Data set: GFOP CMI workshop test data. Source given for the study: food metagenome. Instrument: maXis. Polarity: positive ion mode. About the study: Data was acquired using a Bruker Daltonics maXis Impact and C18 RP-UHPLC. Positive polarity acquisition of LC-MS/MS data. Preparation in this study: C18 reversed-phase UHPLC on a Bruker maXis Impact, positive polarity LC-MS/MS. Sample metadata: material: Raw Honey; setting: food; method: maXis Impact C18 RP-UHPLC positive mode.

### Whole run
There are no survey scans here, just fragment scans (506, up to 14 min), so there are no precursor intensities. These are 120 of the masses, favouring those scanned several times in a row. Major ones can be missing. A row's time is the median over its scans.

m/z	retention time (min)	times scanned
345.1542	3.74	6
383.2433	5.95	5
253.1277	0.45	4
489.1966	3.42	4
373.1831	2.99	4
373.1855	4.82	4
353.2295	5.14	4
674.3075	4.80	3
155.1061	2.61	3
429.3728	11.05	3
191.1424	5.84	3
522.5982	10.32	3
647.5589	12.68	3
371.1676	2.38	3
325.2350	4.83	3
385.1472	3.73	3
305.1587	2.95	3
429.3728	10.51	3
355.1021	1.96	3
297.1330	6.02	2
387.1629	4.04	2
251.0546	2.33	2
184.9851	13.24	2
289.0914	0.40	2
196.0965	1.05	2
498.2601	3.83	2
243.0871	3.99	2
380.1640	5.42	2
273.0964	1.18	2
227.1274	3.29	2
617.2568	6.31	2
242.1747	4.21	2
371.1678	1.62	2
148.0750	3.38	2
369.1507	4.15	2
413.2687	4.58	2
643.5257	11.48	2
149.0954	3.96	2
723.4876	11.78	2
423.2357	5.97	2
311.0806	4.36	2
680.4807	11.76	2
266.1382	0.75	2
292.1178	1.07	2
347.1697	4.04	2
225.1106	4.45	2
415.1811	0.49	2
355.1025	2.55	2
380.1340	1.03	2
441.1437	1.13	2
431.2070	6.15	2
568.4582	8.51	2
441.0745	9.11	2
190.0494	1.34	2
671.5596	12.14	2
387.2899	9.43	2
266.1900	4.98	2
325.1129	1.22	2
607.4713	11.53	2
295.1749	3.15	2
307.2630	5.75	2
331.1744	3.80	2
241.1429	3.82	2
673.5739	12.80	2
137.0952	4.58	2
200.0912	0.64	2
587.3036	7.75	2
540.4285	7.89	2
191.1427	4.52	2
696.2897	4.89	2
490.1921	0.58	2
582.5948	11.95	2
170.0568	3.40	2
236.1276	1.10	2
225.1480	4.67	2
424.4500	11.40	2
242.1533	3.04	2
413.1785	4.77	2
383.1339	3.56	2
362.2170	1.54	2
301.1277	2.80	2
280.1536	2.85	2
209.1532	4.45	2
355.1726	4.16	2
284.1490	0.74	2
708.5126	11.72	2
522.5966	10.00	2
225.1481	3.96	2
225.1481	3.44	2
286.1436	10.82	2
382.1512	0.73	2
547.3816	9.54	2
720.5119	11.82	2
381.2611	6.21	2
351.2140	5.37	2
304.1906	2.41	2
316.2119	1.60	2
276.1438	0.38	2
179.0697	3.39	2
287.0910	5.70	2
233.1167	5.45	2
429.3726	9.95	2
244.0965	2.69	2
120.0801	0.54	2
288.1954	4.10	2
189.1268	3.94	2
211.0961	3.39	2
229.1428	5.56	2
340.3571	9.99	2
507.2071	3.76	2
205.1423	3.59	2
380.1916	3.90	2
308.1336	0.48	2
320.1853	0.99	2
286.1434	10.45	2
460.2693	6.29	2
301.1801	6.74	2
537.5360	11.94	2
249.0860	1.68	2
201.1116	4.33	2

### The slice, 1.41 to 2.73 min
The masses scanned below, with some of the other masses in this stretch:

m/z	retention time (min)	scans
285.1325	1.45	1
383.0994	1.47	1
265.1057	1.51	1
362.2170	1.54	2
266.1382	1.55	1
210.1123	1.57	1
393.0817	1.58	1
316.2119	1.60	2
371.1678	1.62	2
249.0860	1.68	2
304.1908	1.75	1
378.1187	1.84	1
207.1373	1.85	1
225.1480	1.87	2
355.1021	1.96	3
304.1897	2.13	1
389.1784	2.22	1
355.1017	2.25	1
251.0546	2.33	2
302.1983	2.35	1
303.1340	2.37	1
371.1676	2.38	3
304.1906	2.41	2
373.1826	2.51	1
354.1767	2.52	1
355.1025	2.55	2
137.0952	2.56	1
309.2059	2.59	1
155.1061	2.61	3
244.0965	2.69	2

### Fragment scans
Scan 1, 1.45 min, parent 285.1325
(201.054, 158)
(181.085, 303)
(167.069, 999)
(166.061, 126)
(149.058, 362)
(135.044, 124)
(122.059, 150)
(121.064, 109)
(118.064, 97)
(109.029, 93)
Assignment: Ion formula probably C14H21O6+.
Annotated peaks: 201.054: C12H9O3+; 181.085: C10H13O3+; 167.069: C9H11O3+; 166.061: C9H10O3+•; 135.044: C8H7O2+; 121.064: C8H9O+

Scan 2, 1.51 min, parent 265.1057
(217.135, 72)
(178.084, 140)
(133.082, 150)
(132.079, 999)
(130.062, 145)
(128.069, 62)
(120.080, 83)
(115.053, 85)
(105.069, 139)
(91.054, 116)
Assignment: Fragments with one fitting formula: 120.080 C8H10N+, 115.053 C9H7+, 105.069 C8H9+, 91.054 C7H7+.

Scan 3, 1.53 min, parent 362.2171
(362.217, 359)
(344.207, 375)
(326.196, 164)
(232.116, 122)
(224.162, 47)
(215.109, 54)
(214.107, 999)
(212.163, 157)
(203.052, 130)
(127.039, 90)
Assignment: Precursor loses 2 H2O to 326.196. Fragments with one fitting formula: 127.039 C6H7O3+.

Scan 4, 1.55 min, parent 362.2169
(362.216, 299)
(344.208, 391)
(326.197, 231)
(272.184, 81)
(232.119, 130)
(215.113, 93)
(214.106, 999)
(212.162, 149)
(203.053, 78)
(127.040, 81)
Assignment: Unknown.

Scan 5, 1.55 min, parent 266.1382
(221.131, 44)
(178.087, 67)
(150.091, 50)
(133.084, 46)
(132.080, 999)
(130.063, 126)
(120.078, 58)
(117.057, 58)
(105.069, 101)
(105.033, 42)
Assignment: The ion is C14H20NO4+.
Annotated peaks: 150.091: C9H12NO+; 132.080: C9H10N+; 105.069: C8H9+; 105.033: C7H5O+

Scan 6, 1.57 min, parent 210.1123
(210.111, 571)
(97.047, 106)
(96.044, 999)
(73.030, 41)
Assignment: Ion C11H16NO3+, likely [M+H]+ of C11H15NO3; structure open.
Annotated peaks: 210.111: C11H16NO3+ (precursor); 96.044: C5H6NO+

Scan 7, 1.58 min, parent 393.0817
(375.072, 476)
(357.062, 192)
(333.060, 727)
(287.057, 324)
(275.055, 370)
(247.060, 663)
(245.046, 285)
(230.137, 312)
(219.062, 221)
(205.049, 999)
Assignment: Precursor loses C2H4O2 to 333.060.

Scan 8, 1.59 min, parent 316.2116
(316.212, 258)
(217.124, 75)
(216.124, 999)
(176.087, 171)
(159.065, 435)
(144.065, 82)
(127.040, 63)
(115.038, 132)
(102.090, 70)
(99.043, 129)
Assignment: The ion is C16H30NO5+.

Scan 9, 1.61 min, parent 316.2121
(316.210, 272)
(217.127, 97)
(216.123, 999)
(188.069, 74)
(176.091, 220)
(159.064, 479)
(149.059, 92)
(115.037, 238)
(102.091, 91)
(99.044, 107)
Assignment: [M+H]+ of C16H29NO5; best candidate, uncertain: COC(=O)CCC(=O)OCCN1C(C)(C)CC(O)CC1(C)C.
Possible structures for C16H29NO5 [M+H]+ (probability): 0.64 COC(=O)CCC(=O)OCCN1C(C)(C)CC(O)CC1(C)C; 0.06 C=C(CC(=O)OC)OOCCN1C(C)(C)CC(O)CC1(C)C; 0.03 COC(=O)CCC(=O)OCCN1C(C)(C)CCC(O)C1(C)C; 0.27 other
Annotated peaks: 316.210: C16H30NO5+ (precursor); 216.123: C10H18NO4+; 176.091: C7H14NO4+; 159.064: C7H11O4+; 149.059: C9H9O2+; 102.091: C5H12NO+; 99.044: C5H7O2+

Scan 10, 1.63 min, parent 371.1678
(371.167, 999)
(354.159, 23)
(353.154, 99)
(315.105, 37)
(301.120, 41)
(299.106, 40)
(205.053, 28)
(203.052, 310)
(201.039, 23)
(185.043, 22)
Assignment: Ion C16H28NaO8+, likely [M+Na]+ of C16H28O8; structure open.
Annotated peaks: 371.167: C16H28NaO8+ (precursor); 353.154: C16H26NaO7+; 315.105: C12H20NaO8+; 203.052: C6H12NaO6+; 201.039: C8H9O6+; 185.043: C8H9O5+

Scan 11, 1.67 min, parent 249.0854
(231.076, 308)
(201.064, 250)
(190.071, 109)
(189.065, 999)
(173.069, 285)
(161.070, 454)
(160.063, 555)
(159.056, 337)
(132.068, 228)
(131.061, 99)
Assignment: Ion formula probably C12H13N2O4+.
Annotated peaks: 231.076: C12H11N2O3+; 201.064: C11H9N2O2+; 189.065: C10H9N2O2+; 173.069: C10H9N2O+; 161.070: C9H9N2O+; 160.063: C9H8N2O+•; 132.068: C8H8N2+•

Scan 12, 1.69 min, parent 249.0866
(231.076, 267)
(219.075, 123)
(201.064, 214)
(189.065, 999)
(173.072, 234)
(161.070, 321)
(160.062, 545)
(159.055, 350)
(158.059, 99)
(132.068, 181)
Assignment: Ion formula probably C12H13N2O4+.
Annotated peaks: 231.076: C12H11N2O3+; 219.075: C11H11N2O3+; 201.064: C11H9N2O2+; 189.065: C10H9N2O2+; 161.070: C9H9N2O+; 160.062: C9H8N2O+•; 159.055: C9H7N2O+; 158.059: C10H8NO+; 132.068: C8H8N2+•

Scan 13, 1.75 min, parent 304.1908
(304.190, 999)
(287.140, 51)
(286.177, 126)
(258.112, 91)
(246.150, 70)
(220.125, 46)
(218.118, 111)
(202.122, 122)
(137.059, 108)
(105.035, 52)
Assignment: Ion formula probably C18H26NO3+.

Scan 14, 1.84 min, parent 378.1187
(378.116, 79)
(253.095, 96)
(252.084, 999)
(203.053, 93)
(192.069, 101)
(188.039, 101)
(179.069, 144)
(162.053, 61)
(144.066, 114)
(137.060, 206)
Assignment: Ion formula probably C18H20NO8+.
Annotated peaks: 378.116: C18H20NO8+ (precursor); 252.084: C12H14NO5+; 203.053: C8H11O6+; 188.039: C3H10NO8+; 179.069: C10H11O3+; 137.060: C8H9O2+

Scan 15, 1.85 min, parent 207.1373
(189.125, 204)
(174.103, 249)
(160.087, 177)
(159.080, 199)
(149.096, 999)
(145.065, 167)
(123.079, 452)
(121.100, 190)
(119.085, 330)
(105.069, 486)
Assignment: The ion is C13H19O2+.
Annotated peaks: 174.103: C12H14O+•; 160.087: C11H12O+•; 159.080: C11H11O+; 149.096: C10H13O+; 145.065: C10H9O+; 123.079: C8H11O+; 121.100: C9H13+; 119.085: C9H11+; 105.069: C8H9+

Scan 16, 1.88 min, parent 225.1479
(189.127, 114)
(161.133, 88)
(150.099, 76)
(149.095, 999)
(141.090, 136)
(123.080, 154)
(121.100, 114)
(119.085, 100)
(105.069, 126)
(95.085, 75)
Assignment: The ion is C13H21O3+.
Annotated peaks: 189.127: C13H17O+; 161.133: C12H17+; 149.095: C10H13O+; 141.090: C8H13O2+; 123.080: C8H11O+; 121.100: C9H13+; 119.085: C9H11+; 105.069: C8H9+; 95.085: C7H11+

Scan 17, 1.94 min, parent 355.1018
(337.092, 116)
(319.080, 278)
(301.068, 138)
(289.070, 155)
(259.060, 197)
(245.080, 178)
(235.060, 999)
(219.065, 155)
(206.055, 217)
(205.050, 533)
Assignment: [M+H]+ of C16H18O9; a weak lead is Biflorin, Cc1cc(=O)c2c(O)c(C3OC(CO)C(O)C(O)C3O)c(O)cc2o1 or something close to it.
Possible structures for C16H18O9 [M+H]+ (probability): 0.24 Biflorin, Cc1cc(=O)c2c(O)c(C3OC(CO)C(O)C(O)C3O)c(O)cc2o1; 0.21 Isobiflorin, Cc1cc(=O)c2c(O)cc(O)c(C3OC(CO)C(O)C(O)C3O)c2o1; 0.55 other
Annotated peaks: 337.092: C16H17O8+; 319.080: C16H15O7+; 301.068: C16H13O6+; 289.070: C15H13O6+; 259.060: C14H11O5+; 245.080: C14H13O4+; 235.060: C12H11O5+; 219.065: C12H11O4+; 205.050: C11H9O4+

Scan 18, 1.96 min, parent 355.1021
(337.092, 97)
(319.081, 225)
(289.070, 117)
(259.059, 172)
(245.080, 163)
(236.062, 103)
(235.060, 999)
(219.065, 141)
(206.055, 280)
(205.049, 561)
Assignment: [M+H]+ of C16H18O9; a weak lead is Biflorin, Cc1cc(=O)c2c(O)c(C3OC(CO)C(O)C(O)C3O)c(O)cc2o1 or something close to it.
Possible structures for C16H18O9 [M+H]+ (probability): 0.24 Biflorin, Cc1cc(=O)c2c(O)c(C3OC(CO)C(O)C(O)C3O)c(O)cc2o1; 0.21 Isobiflorin, Cc1cc(=O)c2c(O)cc(O)c(C3OC(CO)C(O)C(O)C3O)c2o1; 0.55 other
Annotated peaks: 337.092: C16H17O8+; 319.081: C16H15O7+; 289.070: C15H13O6+; 259.059: C14H11O5+; 245.080: C14H13O4+; 235.060: C12H11O5+; 219.065: C12H11O4+; 205.049: C11H9O4+

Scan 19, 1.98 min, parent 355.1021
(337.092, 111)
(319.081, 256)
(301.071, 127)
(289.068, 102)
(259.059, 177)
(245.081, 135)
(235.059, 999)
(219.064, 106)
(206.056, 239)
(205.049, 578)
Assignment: [M+H]+ of C16H18O9; a weak lead is Biflorin, Cc1cc(=O)c2c(O)c(C3OC(CO)C(O)C(O)C3O)c(O)cc2o1 or something close to it.
Possible structures for C16H18O9 [M+H]+ (probability): 0.24 Biflorin, Cc1cc(=O)c2c(O)c(C3OC(CO)C(O)C(O)C3O)c(O)cc2o1; 0.21 Isobiflorin, Cc1cc(=O)c2c(O)cc(O)c(C3OC(CO)C(O)C(O)C3O)c2o1; 0.55 other
Annotated peaks: 337.092: C16H17O8+; 319.081: C16H15O7+; 301.071: C16H13O6+; 289.068: C15H13O6+; 259.059: C14H11O5+; 245.081: C14H13O4+; 235.059: C12H11O5+; 219.064: C12H11O4+; 206.056: C11H10O4+•; 205.049: C11H9O4+

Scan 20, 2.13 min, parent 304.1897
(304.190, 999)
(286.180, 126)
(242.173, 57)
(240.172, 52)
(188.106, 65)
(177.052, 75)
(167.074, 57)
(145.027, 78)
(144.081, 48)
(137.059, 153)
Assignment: Candidate ion formulas, none certain: C18H26NO3+ 0.95. If right, neutral C18H25NO3, [M+H]+. Under C18H26NO3+: peaks explained: 286.180 C18H24NO2+, 188.106 C12H14NO+, 145.027 C9H5O2+, 144.081 C10H10N+, 137.059 C8H9O2+. Precursor loses CH2O2 + H2O to 240.172.

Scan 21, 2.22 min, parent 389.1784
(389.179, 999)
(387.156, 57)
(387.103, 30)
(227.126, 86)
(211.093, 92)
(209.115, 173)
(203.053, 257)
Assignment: Ion C16H30NaO9+, likely [M+Na]+ of C16H30O9; structure open.
Annotated peaks: 389.179: C16H30NaO9+ (precursor); 227.126: C12H19O4+; 211.093: C9H16NaO4+; 209.115: C10H18NaO3+; 203.053: C6H12NaO6+

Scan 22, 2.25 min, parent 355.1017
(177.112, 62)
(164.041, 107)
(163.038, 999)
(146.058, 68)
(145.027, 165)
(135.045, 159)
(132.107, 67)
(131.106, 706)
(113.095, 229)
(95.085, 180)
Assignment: Likely Chlorogenic Acid, O=C(C=Cc1ccc(O)c(O)c1)OC1CC(O)(C(=O)O)CC(O)C1O or a close isomer (C16H18O9, [M+H]+).
Possible structures for C16H18O9 [M+H]+ (probability): 0.47 Chlorogenic Acid, O=C(C=Cc1ccc(O)c(O)c1)OC1CC(O)(C(=O)O)CC(O)C1O; 0.20 1-Caffeoylquinic acid, O=C(C=Cc1ccc(O)c(O)c1)OC1(C(=O)O)CC(O)C(O)C(O)C1; 0.09 Cryptochlorogenic acid, O=C(C=Cc1ccc(O)c(O)c1)OC1C(O)CC(O)(C(=O)O)CC1O; 0.04 O=C(C=Cc1ccc(O)c(O)c1)OC(=O)C1(O)CC(O)C(O)C(O)C1; 0.20 other
Annotated peaks: 163.038: C9H7O3+; 145.027: C9H5O2+; 113.095: C7H13O+; 95.085: C7H11+

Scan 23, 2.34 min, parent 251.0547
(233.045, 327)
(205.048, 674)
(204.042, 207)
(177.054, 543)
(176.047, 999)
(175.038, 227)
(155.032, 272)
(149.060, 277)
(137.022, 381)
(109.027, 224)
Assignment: The ion is C12H11O6+.
Annotated peaks: 233.045: C12H9O5+; 205.048: C11H9O4+; 204.042: C11H8O4+•; 177.054: C10H9O3+; 176.047: C10H8O3+•; 175.038: C10H7O3+; 155.032: C7H7O4+; 149.060: C9H9O2+; 137.022: C7H5O3+; 109.027: C6H5O2+

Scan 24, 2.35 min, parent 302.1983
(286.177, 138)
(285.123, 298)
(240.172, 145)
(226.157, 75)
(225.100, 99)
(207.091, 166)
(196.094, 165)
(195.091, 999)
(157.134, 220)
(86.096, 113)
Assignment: Fragments with one fitting formula: 157.134 C8H17N2O+, 86.096 C5H12N+.

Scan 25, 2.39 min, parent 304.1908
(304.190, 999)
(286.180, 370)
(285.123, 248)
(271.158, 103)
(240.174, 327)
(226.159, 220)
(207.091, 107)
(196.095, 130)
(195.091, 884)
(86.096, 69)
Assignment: Ion formula probably C18H26NO3+.

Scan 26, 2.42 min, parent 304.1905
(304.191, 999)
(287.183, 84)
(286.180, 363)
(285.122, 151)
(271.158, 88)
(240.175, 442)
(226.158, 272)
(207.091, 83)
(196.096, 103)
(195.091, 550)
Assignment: Ion formula probably C18H26NO3+.
Annotated peaks: 304.191: C18H26NO3+ (precursor); 286.180: C18H24NO2+; 240.175: C17H22N+; 226.158: C16H20N+

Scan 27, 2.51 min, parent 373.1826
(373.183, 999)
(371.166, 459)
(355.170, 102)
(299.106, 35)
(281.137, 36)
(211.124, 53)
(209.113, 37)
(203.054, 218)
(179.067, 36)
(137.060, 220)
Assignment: Candidate ion formulas, none certain: C16H30NaO8+ 0.81. If right, neutral C16H30O8, [M+Na]+. Under C16H30NaO8+: assigned ions: 355.170 C16H28NaO7+, 281.137 C15H21O5+, 209.113 C10H18NaO3+, 203.054 C8H11O6+, 179.067 C8H12NaO3+, 137.060 C8H9O2+. Precursor loses H2O to 355.170.

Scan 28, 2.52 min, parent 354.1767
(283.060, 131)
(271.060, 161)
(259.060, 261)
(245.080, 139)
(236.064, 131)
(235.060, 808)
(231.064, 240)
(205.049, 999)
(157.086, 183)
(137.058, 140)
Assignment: Fragments with one fitting formula: 157.086 C8H13O3+.

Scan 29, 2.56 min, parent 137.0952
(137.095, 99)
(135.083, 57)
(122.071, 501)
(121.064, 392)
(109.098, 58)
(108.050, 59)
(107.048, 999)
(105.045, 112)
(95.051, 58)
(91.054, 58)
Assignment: Ion C9H13O+, likely [M+H]+ of C9H12O; structure open.
Possible structures for C9H12O [M+H]+ (probability): 0.08 2,4,4-trimethylcyclohexa-2,5-dien-1-one, CC1=CC(C)(C)C=CC1=O; 0.08 4,5,6-trimethylcyclohexa-2,4-dien-1-one, CC1=C(C)C(C)C(=O)C=C1; 0.05 3,4,4-trimethylcyclohexa-2,5-dien-1-one, CC1=CC(=O)C=CC1(C)C; 0.04 2,4,6-trimethylcyclohexa-2,5-dien-1-one, CC1=CC(C)C=C(C)C1=O; 0.04 3,4,5-trimethylphenol, Cc1cc(O)cc(C)c1C; 0.71 other
Annotated peaks: 137.095: C9H13O+ (precursor); 122.071: C8H10O+•; 121.064: C8H9O+; 107.048: C7H7O+; 91.054: C7H7+

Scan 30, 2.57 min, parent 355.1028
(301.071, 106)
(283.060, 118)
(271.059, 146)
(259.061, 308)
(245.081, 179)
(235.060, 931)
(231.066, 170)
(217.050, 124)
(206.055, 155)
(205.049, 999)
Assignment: [M+H]+ of C16H18O9; a weak lead is Biflorin, Cc1cc(=O)c2c(O)c(C3OC(CO)C(O)C(O)C3O)c(O)cc2o1 or something close to it.
Possible structures for C16H18O9 [M+H]+ (probability): 0.19 Biflorin, Cc1cc(=O)c2c(O)c(C3OC(CO)C(O)C(O)C3O)c(O)cc2o1; 0.19 Isobiflorin, Cc1cc(=O)c2c(O)cc(O)c(C3OC(CO)C(O)C(O)C3O)c2o1; 0.62 other
Annotated peaks: 283.060: C16H11O5+; 271.059: C15H11O5+; 245.081: C14H13O4+; 235.060: C12H11O5+; 205.049: C11H9O4+

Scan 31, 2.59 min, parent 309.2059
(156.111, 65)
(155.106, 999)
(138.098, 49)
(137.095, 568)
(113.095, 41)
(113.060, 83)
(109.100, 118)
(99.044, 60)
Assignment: The ion is C18H29O4+.
Annotated peaks: 155.106: C9H15O2+; 137.095: C9H13O+; 113.095: C7H13O+; 109.100: C8H13+; 99.044: C5H7O2+

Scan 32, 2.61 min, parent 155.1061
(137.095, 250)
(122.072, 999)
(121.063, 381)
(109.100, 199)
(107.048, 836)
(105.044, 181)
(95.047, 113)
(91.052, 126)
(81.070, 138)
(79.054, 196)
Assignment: The ion is C9H15O2+.
Annotated peaks: 137.095: C9H13O+; 122.072: C8H10O+•; 121.063: C8H9O+; 109.100: C8H13+; 107.048: C7H7O+; 81.070: C6H9+; 79.054: C6H7+

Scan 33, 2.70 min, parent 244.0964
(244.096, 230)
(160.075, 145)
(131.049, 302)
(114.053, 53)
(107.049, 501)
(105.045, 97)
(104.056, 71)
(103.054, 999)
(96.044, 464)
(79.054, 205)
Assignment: The ion is C14H14NO3+.
Annotated peaks: 244.096: C14H14NO3+ (precursor); 160.075: C10H10NO+; 131.049: C9H7O+; 107.049: C7H7O+; 103.054: C8H7+; 96.044: C5H6NO+; 79.054: C6H7+

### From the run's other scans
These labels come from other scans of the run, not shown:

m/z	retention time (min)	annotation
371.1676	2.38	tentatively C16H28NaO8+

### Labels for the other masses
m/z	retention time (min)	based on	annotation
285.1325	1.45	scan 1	tentatively C14H21O6+
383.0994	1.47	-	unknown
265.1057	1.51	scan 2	unknown
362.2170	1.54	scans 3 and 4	unknown
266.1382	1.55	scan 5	C14H20NO4+
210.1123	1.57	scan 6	probably C11H15NO3 [M+H]+
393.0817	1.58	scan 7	unknown
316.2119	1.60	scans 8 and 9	tentatively COC(=O)CCC(=O)OCCN1C(C)(C)CC(O)CC1(C)C, C16H29NO5 [M+H]+, usually a lab contaminant
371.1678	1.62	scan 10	probably C16H28O8 [M+Na]+
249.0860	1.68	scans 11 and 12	tentatively C12H13N2O4+
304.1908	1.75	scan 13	tentatively C18H26NO3+
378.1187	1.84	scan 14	tentatively C18H20NO8+
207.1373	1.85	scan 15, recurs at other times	C13H19O2+ (perhaps background, or a peak's tail)
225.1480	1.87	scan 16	C13H21O3+
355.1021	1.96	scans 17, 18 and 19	tentatively Biflorin or an isomer, C16H18O9 [M+H]+
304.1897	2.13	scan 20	unknown
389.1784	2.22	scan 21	probably C16H30O9 [M+Na]+
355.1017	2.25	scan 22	likely Chlorogenic Acid or an isomer, C16H18O9 [M+H]+
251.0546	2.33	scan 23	C12H11O6+
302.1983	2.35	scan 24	unknown
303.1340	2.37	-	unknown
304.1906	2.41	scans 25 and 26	tentatively C18H26NO3+
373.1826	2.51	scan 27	unknown
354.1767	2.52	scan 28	unknown
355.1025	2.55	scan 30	tentatively Biflorin or an isomer, C16H18O9 [M+H]+
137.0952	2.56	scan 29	probably C9H12O [M+H]+
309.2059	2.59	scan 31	C18H29O4+
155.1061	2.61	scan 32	C9H15O2+
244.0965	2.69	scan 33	C14H14NO3+